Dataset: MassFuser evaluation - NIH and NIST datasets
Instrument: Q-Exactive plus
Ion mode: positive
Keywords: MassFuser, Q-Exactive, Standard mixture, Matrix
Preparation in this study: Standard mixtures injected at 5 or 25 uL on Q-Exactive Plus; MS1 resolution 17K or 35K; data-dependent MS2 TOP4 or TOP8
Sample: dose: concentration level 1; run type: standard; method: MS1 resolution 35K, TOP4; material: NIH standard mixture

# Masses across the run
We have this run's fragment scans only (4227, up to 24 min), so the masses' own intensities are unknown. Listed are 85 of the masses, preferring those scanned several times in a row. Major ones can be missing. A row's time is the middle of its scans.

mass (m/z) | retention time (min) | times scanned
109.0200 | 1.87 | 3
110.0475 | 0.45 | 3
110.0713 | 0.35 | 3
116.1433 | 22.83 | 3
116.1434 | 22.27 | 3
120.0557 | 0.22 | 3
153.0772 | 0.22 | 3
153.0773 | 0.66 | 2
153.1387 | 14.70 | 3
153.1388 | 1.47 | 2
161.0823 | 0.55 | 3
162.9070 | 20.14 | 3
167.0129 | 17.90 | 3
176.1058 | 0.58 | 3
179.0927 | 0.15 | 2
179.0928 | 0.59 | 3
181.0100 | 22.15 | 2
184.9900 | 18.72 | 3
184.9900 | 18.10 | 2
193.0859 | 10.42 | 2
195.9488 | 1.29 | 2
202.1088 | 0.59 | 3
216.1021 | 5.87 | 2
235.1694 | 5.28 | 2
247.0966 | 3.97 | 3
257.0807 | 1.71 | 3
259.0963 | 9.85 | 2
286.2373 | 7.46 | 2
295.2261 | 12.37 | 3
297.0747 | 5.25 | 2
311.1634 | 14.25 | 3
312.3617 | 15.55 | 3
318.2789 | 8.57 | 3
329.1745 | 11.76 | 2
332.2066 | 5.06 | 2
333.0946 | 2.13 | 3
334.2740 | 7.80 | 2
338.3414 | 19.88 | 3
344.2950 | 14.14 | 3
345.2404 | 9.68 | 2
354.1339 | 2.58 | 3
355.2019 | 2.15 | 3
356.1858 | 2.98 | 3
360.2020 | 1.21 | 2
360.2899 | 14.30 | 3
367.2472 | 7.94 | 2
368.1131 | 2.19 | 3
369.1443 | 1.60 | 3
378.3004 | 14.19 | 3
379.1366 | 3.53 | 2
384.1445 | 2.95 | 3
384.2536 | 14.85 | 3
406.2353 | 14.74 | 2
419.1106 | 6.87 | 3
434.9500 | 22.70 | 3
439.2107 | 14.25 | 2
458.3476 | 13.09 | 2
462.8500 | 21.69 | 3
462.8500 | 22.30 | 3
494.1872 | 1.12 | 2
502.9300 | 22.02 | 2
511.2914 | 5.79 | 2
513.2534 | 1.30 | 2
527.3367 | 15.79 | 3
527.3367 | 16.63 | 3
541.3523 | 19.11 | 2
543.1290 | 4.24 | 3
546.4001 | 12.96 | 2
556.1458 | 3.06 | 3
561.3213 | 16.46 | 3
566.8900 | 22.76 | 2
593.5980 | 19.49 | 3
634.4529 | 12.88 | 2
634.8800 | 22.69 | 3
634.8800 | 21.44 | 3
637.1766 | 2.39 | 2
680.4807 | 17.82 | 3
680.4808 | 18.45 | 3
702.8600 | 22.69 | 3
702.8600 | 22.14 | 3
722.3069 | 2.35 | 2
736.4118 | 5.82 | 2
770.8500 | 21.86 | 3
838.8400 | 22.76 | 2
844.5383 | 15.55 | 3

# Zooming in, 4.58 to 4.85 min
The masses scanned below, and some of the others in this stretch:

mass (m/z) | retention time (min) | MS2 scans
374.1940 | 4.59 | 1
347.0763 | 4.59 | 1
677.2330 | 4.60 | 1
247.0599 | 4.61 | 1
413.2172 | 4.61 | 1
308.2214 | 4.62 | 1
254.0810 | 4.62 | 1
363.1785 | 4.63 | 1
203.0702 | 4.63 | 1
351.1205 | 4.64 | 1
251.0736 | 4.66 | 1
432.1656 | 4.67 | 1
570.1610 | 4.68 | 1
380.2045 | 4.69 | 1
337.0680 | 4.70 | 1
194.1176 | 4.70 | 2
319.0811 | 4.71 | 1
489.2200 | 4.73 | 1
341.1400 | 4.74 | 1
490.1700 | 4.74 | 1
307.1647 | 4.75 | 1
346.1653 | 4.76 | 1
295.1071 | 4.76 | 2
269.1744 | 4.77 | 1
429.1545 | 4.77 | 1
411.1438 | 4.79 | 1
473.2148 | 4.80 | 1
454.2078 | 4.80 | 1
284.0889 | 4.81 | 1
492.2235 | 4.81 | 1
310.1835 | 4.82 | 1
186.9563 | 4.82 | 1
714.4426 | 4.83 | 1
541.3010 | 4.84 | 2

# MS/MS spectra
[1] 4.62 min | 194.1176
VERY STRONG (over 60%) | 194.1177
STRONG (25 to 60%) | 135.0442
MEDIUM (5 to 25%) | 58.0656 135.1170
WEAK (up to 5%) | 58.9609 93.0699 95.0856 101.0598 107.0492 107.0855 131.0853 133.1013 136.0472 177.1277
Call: Composition C11H16NO2+; not identified further. (p = 1.00).
Peaks:
  58.0656 C3H8N+ loss of C8H8O2
  95.0856 C7H11+ loss of C4H5NO2
  107.0492 C7H7O+ loss of C4H9NO
  107.0855 C8H11+ loss of C3H5NO2
  135.0442 C8H7O2+ loss of C3H9N
  135.1170 C10H15+ loss of CHNO2
  194.1177 C11H16NO2+ (precursor)

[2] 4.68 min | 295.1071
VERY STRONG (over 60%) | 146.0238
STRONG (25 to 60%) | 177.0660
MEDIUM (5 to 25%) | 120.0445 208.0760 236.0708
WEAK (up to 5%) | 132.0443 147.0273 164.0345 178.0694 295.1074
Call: C17H14N2O3, seen as [M+H]+. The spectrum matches cyclopenin, C1(=O)c2ccccc2NC(=O)C2(OC2c2ccccc2)N1C (MSI level 2). Regioisomers cannot be ruled out by MS2. Belongs to Organoheterocyclic compounds > Benzodiazepines.
Peaks:
  120.0445 C7H6NO+ loss of C10H9NO2
  132.0443 C8H6NO+ loss of C9H9NO2
  177.0660 C9H9N2O2+ loss of C8H6O
  208.0760 C14H10NO+ loss of C3H5NO2
  236.0708 C15H10NO2+ loss of C2H5NO
  295.1074 C17H15N2O3+ (precursor)

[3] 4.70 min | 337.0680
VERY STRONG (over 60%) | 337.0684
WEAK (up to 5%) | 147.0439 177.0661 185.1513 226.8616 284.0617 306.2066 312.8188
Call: Composition C17H14NaO6+; not identified further. Another ion of the same compound would help confirm this.

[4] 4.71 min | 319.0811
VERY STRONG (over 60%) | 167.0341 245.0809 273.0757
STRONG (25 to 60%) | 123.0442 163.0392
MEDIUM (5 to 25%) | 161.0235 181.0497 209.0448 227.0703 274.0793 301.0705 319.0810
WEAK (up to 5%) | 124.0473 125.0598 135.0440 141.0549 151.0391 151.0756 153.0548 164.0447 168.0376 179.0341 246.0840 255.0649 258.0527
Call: Tentatively COc1cc(O)c2c(c1)OC(c1ccc(O)c(O)c1)C(O)C2=O (C16H14O7, [M+H]+). (p = 0.57).
Chance of each structure for C16H14O7 [M+H]+:
  COc1cc(O)c2c(c1)OC(c1ccc(O)c(O)c1)C(O)C2=O: 0.57
  Cc1c(O)cc2c(c1O)C(=O)C(O)C(c1ccc(O)c(O)c1)O2: 0.11
  Cc1c(O)cc(O)c2c1OC(c1ccc(O)c(O)c1)C(O)C2=O: 0.05
  not listed: 0.27
Peaks:
  123.0442 C7H7O2+ loss of C9H8O5
  161.0235 C9H5O3+ loss of C7H10O4
  163.0392 C9H7O3+ loss of C7H8O4
  167.0341 C8H7O4+ loss of C8H8O3
  179.0341 C9H7O4+ loss of C7H8O3
  181.0497 C9H9O4+ loss of C7H6O3
  209.0448 C10H9O5+ loss of C6H6O2
  227.0703 C14H11O3+ loss of C2H4O4
  245.0809 C14H13O4+ loss of C2H2O3
  273.0757 C15H13O5+ loss of CH2O2
  301.0705 C16H13O6+ loss of H2O
  319.0810 C16H15O7+ (precursor)

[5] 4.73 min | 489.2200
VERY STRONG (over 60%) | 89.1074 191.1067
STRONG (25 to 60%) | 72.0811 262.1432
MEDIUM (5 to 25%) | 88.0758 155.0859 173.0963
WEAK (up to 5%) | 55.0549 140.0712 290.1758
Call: Small ions: 155.0859 C12H11+, 89.1074 C4H13N2+, 88.0758 C4H10NO+, 72.0811 C4H10N+.

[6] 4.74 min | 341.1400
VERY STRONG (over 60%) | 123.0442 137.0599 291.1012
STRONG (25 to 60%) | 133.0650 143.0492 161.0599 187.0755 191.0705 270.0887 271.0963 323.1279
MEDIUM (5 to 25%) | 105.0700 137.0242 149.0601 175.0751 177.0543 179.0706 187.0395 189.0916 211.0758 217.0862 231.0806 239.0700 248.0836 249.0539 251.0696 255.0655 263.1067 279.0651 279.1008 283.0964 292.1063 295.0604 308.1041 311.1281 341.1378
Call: Reads as calcium adduct ion (CaC17H26O3Na+). (p = 0.56)

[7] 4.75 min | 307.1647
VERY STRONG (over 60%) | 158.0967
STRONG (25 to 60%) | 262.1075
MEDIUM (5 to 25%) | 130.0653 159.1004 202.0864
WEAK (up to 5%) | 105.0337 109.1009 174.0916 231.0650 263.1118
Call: Composition C16H23N2O4+; not identified further. (p = 0.96).
Peaks:
  130.0653 C9H8N+ loss of C7H15NO4
  158.0967 C11H12N+ loss of C5H11NO4
  174.0916 C11H12NO+ loss of C5H11NO3
  202.0864 C12H12NO2+ loss of C4H11NO2
  262.1075 C14H16NO4+ loss of C2H7N

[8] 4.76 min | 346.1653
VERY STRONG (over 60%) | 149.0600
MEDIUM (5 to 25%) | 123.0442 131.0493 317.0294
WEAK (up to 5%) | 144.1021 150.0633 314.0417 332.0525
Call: Composition C19H24NO5+; not identified further. (p = 1.00).
Peaks:
  123.0442 C7H7O2+
  131.0493 C9H7O+
  149.0600 C9H9O2+ loss of C10H15NO3

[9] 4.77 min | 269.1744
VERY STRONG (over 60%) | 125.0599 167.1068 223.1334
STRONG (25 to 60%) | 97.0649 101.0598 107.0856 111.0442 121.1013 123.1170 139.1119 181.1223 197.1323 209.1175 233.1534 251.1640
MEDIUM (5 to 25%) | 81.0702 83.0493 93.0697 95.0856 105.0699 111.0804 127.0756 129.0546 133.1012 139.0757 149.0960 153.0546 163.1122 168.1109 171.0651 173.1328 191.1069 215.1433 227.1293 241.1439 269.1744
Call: Composition C15H25O4+; not identified further. (p = 0.97).
Peaks:
  81.0702 C6H9+ loss of C9H16O4
  83.0493 C5H7O+ loss of C10H18O3
  93.0697 C7H9+ loss of C8H16O4
  95.0856 C7H11+ loss of C8H14O4
  97.0649 C6H9O+ loss of C9H16O3
  101.0598 C5H9O2+ loss of C10H16O2
  105.0699 C8H9+ loss of C7H16O4
  107.0856 C8H11+ loss of C7H14O4
  111.0442 C6H7O2+ loss of C9H18O2
  111.0804 C7H11O+ loss of C8H14O3
  121.1013 C9H13+ loss of C6H12O4
  123.1170 C9H15+ loss of C6H10O4
  125.0599 C7H9O2+ loss of C8H16O2
  127.0756 C7H11O2+ loss of C8H14O2
  129.0546 C6H9O3+ loss of C9H16O
  133.1012 C10H13+ loss of C5H12O4
  139.0757 C8H11O2+ loss of C7H14O2
  139.1119 C9H15O+ loss of C6H10O3
  149.0960 C10H13O+ loss of C5H12O3
  153.0546 C8H9O3+ loss of C7H16O
  163.1122 C11H15O+ loss of C4H10O3
  167.1068 C10H15O2+ loss of C5H10O2
  171.0651 C8H11O4+ loss of C7H14
  173.1328 C13H17+
  181.1223 C11H17O2+ loss of C4H8O2
  191.1069 C12H15O2+
  197.1323 C15H17+
  209.1175 C12H17O3+ loss of C3H8O
  215.1433 C15H19O+ loss of 3 H2O
  223.1334 C13H19O3+ loss of C2H6O
  233.1534 C15H21O2+ loss of 2 H2O
  241.1439 C13H21O4+ loss of C2H4
  251.1640 C15H23O3+ loss of H2O
  269.1744 C15H25O4+ (precursor)

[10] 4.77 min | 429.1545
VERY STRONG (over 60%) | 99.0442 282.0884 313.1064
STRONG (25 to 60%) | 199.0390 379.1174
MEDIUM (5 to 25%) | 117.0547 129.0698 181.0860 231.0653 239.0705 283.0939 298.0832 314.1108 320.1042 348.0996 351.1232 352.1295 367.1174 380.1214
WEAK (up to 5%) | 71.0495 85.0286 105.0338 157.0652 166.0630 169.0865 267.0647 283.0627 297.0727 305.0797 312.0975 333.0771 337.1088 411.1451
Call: Composition C23H25O8+; not identified further. (p = 0.98).
Chance of each structure:
  COC(=O)C1C(c2cc(OC)c(OC)c(OC)c2)c2cc3c(cc2C(O)C1CO)OCO3 as [M+H-H2O]+: 0.26
  COc1cc(C2c3cc4c(cc3C(OC)C3COC(=O)C23)OCO4)cc(OC)c1OC as [M+H]+: 0.13
  COc1cc(C2c3cc4c(cc3C(OC)C3C(=O)OCC23)OCO4)cc(OC)c1OC as [M+H]+: 0.08
  not listed: 0.53
Peaks:
  99.0442 C5H7O2+
  117.0547 C5H9O3+
  129.0698 C10H9+
  181.0860 C10H13O3+
  199.0390 C12H7O3+
  231.0653 C13H11O4+ loss of C10H14O4
  239.0705 C15H11O3+ loss of C8H14O5
  282.0884 C17H14O4+•
  313.1064 C18H17O5+ loss of C5H8O3
  320.1042 C20H16O4+•
  348.0996 C21H16O5+•
  351.1232 C21H19O5+ loss of C2H6O3
  367.1174 C21H19O6+ loss of C2H6O2
  379.1174 C22H19O6+

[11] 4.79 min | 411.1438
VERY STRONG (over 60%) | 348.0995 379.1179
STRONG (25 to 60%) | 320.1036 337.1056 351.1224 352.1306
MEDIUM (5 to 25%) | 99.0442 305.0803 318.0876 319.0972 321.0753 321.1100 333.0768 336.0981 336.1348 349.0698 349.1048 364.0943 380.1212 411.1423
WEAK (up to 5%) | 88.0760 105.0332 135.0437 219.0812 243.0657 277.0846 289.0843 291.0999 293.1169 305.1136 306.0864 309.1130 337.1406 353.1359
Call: Composition C23H23O7+; not identified further. (p = 0.98).
Chance of each structure for C23H24O8 [M+H-H2O]+:
  COC(=O)C1C(CO)=Cc2cc3c(cc2C1c1cc(OC)c(OC)c(OC)c1)OCO3: 0.39
  COC(=O)C1=Cc2cc3c(cc2C(c2cc(OC)c(OC)c(OC)c2)C1CO)OCO3 (in silico): 0.04
  COc1cc(C2c3cc4c(cc3C(OC)C3COC(=O)C23)OCO4)cc(OC)c1OC: 0.03
  COc1cc(C2c3cc4c(cc3C(OC)C3C(=O)OCC23)OCO4)cc(OC)c1OC: 0.03
  not listed: 0.51
Peaks:
  99.0442 C5H7O2+
  305.0803 C19H13O4+ loss of C4H10O3
  319.0972 C20H15O4+ loss of C3H8O3
  320.1036 C20H16O4+•
  321.0753 C19H13O5+ loss of C4H10O2
  333.0768 C20H13O5+
  336.1348 C21H20O4+•
  348.0995 C21H16O5+•
  349.0698 C20H13O6+
  351.1224 C21H19O5+ loss of C2H4O2
  352.1306 C21H20O5+•
  364.0943 C21H16O6+•
  379.1179 C22H19O6+ loss of CH4O
  411.1423 C23H23O7+ (precursor)

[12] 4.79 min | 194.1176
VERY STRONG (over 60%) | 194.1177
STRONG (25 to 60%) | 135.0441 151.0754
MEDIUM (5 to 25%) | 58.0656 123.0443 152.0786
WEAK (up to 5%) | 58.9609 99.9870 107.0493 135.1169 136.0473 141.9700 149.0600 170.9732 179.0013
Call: Ion C11H16NO2+, likely [M+H]+ of C11H15NO2; structure open. (p = 0.89).
Peaks:
  58.0656 C3H8N+ loss of C8H8O2
  107.0493 C7H7O+ loss of C4H9NO
  123.0443 C7H7O2+ loss of C4H9N
  135.0441 C8H7O2+ loss of C3H9N
  151.0754 C9H11O2+ loss of C2H5N
  194.1177 C11H16NO2+ (precursor)

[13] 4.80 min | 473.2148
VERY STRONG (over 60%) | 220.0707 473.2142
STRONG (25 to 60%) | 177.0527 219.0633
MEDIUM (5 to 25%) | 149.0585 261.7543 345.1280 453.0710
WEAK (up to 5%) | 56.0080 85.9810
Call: Composition C24H34NaO8+; not identified further. (p = 0.94).
Peaks:
  177.0527 C8H10NaO3+
  219.0633 C10H12NaO4+
  220.0707 C10H13NaO4+•
  473.2142 C24H34NaO8+ (precursor)

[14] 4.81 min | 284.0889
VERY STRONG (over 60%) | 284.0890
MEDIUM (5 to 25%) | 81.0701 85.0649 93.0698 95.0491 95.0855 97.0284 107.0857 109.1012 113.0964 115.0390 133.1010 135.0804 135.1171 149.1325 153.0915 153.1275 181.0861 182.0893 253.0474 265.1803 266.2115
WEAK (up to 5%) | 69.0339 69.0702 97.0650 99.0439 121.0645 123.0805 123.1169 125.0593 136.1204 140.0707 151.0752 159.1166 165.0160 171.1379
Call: Best ion formula, uncertain: C14H15NNaO4+. Another ion of the same compound would help confirm this. (p = 0.68).
Peaks:
  69.0339 C4H5O+
  69.0702 C5H9+
  81.0701 C6H9+
  85.0649 C5H9O+ loss of C9H6NNaO3
  93.0698 C7H9+ loss of C7H6NNaO4
  95.0491 C6H7O+ loss of C8H8NNaO3
  95.0855 C7H11+ loss of C7H4NNaO4
  97.0284 C5H5O2+ loss of C9H10NNaO2
  97.0650 C6H9O+ loss of C8H6NNaO3
  99.0439 C5H7O2+ loss of C9H8NNaO2
  107.0857 C8H11+ loss of C6H4NNaO4
  109.1012 C8H13+ loss of C6H2NNaO4
  115.0390 C5H7O3+ loss of C9H8NNaO
  121.0645 C8H9O+ loss of C6H6NNaO3
  123.0805 C8H11O+ loss of C6H4NNaO3
  125.0593 C7H9O2+ loss of C7H6NNaO2
  133.1010 C10H13+ loss of C4H2NNaO4
  135.0804 C9H11O+ loss of C5H4NNaO3
  140.0707 C7H10NO2+ loss of C7H5NaO2
  151.0752 C9H11O2+ loss of C5H4NNaO2
  153.0915 C9H13O2+ loss of C5H2NNaO2
  159.1166 C12H15+ loss of C2NNaO4
  165.0160 C6H6NaO4+ loss of C8H9N
  181.0861 C10H13O3+ loss of C4H2NNaO
  253.0474 C13H10NaO4+ loss of CH5N
  284.0890 C14H15NNaO4+ (precursor)

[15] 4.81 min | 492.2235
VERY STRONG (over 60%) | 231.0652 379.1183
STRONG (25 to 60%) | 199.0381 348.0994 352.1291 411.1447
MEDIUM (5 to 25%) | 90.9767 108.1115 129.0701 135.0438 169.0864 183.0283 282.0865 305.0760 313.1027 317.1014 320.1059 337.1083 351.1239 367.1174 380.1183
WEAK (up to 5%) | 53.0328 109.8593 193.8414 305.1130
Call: Small ions: 169.0864 C9H13O3+, 129.0701 C10H9+.

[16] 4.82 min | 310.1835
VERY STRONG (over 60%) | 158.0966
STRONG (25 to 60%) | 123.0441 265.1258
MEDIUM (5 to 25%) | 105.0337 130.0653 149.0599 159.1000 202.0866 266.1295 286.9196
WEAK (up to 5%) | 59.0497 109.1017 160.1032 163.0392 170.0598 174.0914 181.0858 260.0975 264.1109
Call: Ranked ion formulas (unconfirmed): C17H28NO2S+, score 0.56. The first would be C17H27NO2S as [M+H]+. If C17H28NO2S+: assigned ions: 265.1258 C15H21O2S+, 158.0966 C11H12N+, 149.0599 C9H9O2+, 130.0653 C9H8N+, 123.0441 C7H7O2+, 105.0337 C7H5O+. Precursor loses C2H7N to 265.1258.

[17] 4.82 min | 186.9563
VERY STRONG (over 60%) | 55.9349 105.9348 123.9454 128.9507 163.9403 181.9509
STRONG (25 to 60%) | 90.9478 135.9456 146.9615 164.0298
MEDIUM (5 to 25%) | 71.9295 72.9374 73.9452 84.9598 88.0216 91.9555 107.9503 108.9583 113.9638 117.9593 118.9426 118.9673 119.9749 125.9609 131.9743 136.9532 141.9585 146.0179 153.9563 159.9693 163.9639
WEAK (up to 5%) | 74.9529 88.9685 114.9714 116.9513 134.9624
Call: Reads as inorganic or metal-containing ion. (p = 0.80)

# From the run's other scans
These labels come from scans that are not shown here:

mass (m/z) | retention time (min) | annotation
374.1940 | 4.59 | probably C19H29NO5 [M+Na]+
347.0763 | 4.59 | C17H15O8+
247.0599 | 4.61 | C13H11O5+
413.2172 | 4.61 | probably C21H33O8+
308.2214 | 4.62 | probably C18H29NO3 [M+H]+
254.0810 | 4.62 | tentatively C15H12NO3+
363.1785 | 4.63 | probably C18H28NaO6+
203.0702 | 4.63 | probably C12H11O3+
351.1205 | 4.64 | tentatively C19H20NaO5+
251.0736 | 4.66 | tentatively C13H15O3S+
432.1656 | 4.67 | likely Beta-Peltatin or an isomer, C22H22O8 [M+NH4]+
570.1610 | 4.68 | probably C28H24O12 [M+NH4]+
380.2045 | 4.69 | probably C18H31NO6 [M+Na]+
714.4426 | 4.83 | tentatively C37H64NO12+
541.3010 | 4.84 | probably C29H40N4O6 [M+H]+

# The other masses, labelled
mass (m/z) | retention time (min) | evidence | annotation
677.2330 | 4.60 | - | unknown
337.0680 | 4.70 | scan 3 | probably C17H14NaO6+
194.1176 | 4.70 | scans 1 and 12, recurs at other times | probably C11H15NO2 [M+H]+ (perhaps background, or a peak's tail)
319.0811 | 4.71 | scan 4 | tentatively COc1cc(O)c2c(c1)OC(c1ccc(O)c(O)c1)C(O)C2=O, C16H14O7 [M+H]+
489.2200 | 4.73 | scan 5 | unknown
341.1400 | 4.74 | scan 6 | probably a calcium adduct ion
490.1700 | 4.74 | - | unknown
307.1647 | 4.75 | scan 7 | C16H23N2O4+
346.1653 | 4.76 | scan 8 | C19H24NO5+
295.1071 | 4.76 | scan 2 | putatively cyclopenin, C17H14N2O3 [M+H]+
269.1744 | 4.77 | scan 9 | C15H25O4+
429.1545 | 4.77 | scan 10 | C23H25O8+
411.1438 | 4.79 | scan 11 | C23H23O7+
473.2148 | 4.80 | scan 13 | C24H34NaO8+
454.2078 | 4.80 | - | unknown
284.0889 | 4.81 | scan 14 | tentatively C14H15NNaO4+
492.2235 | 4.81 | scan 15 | unknown
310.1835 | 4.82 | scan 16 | unknown
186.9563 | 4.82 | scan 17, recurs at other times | probably an inorganic or metal-containing ion (perhaps background, or a peak's tail)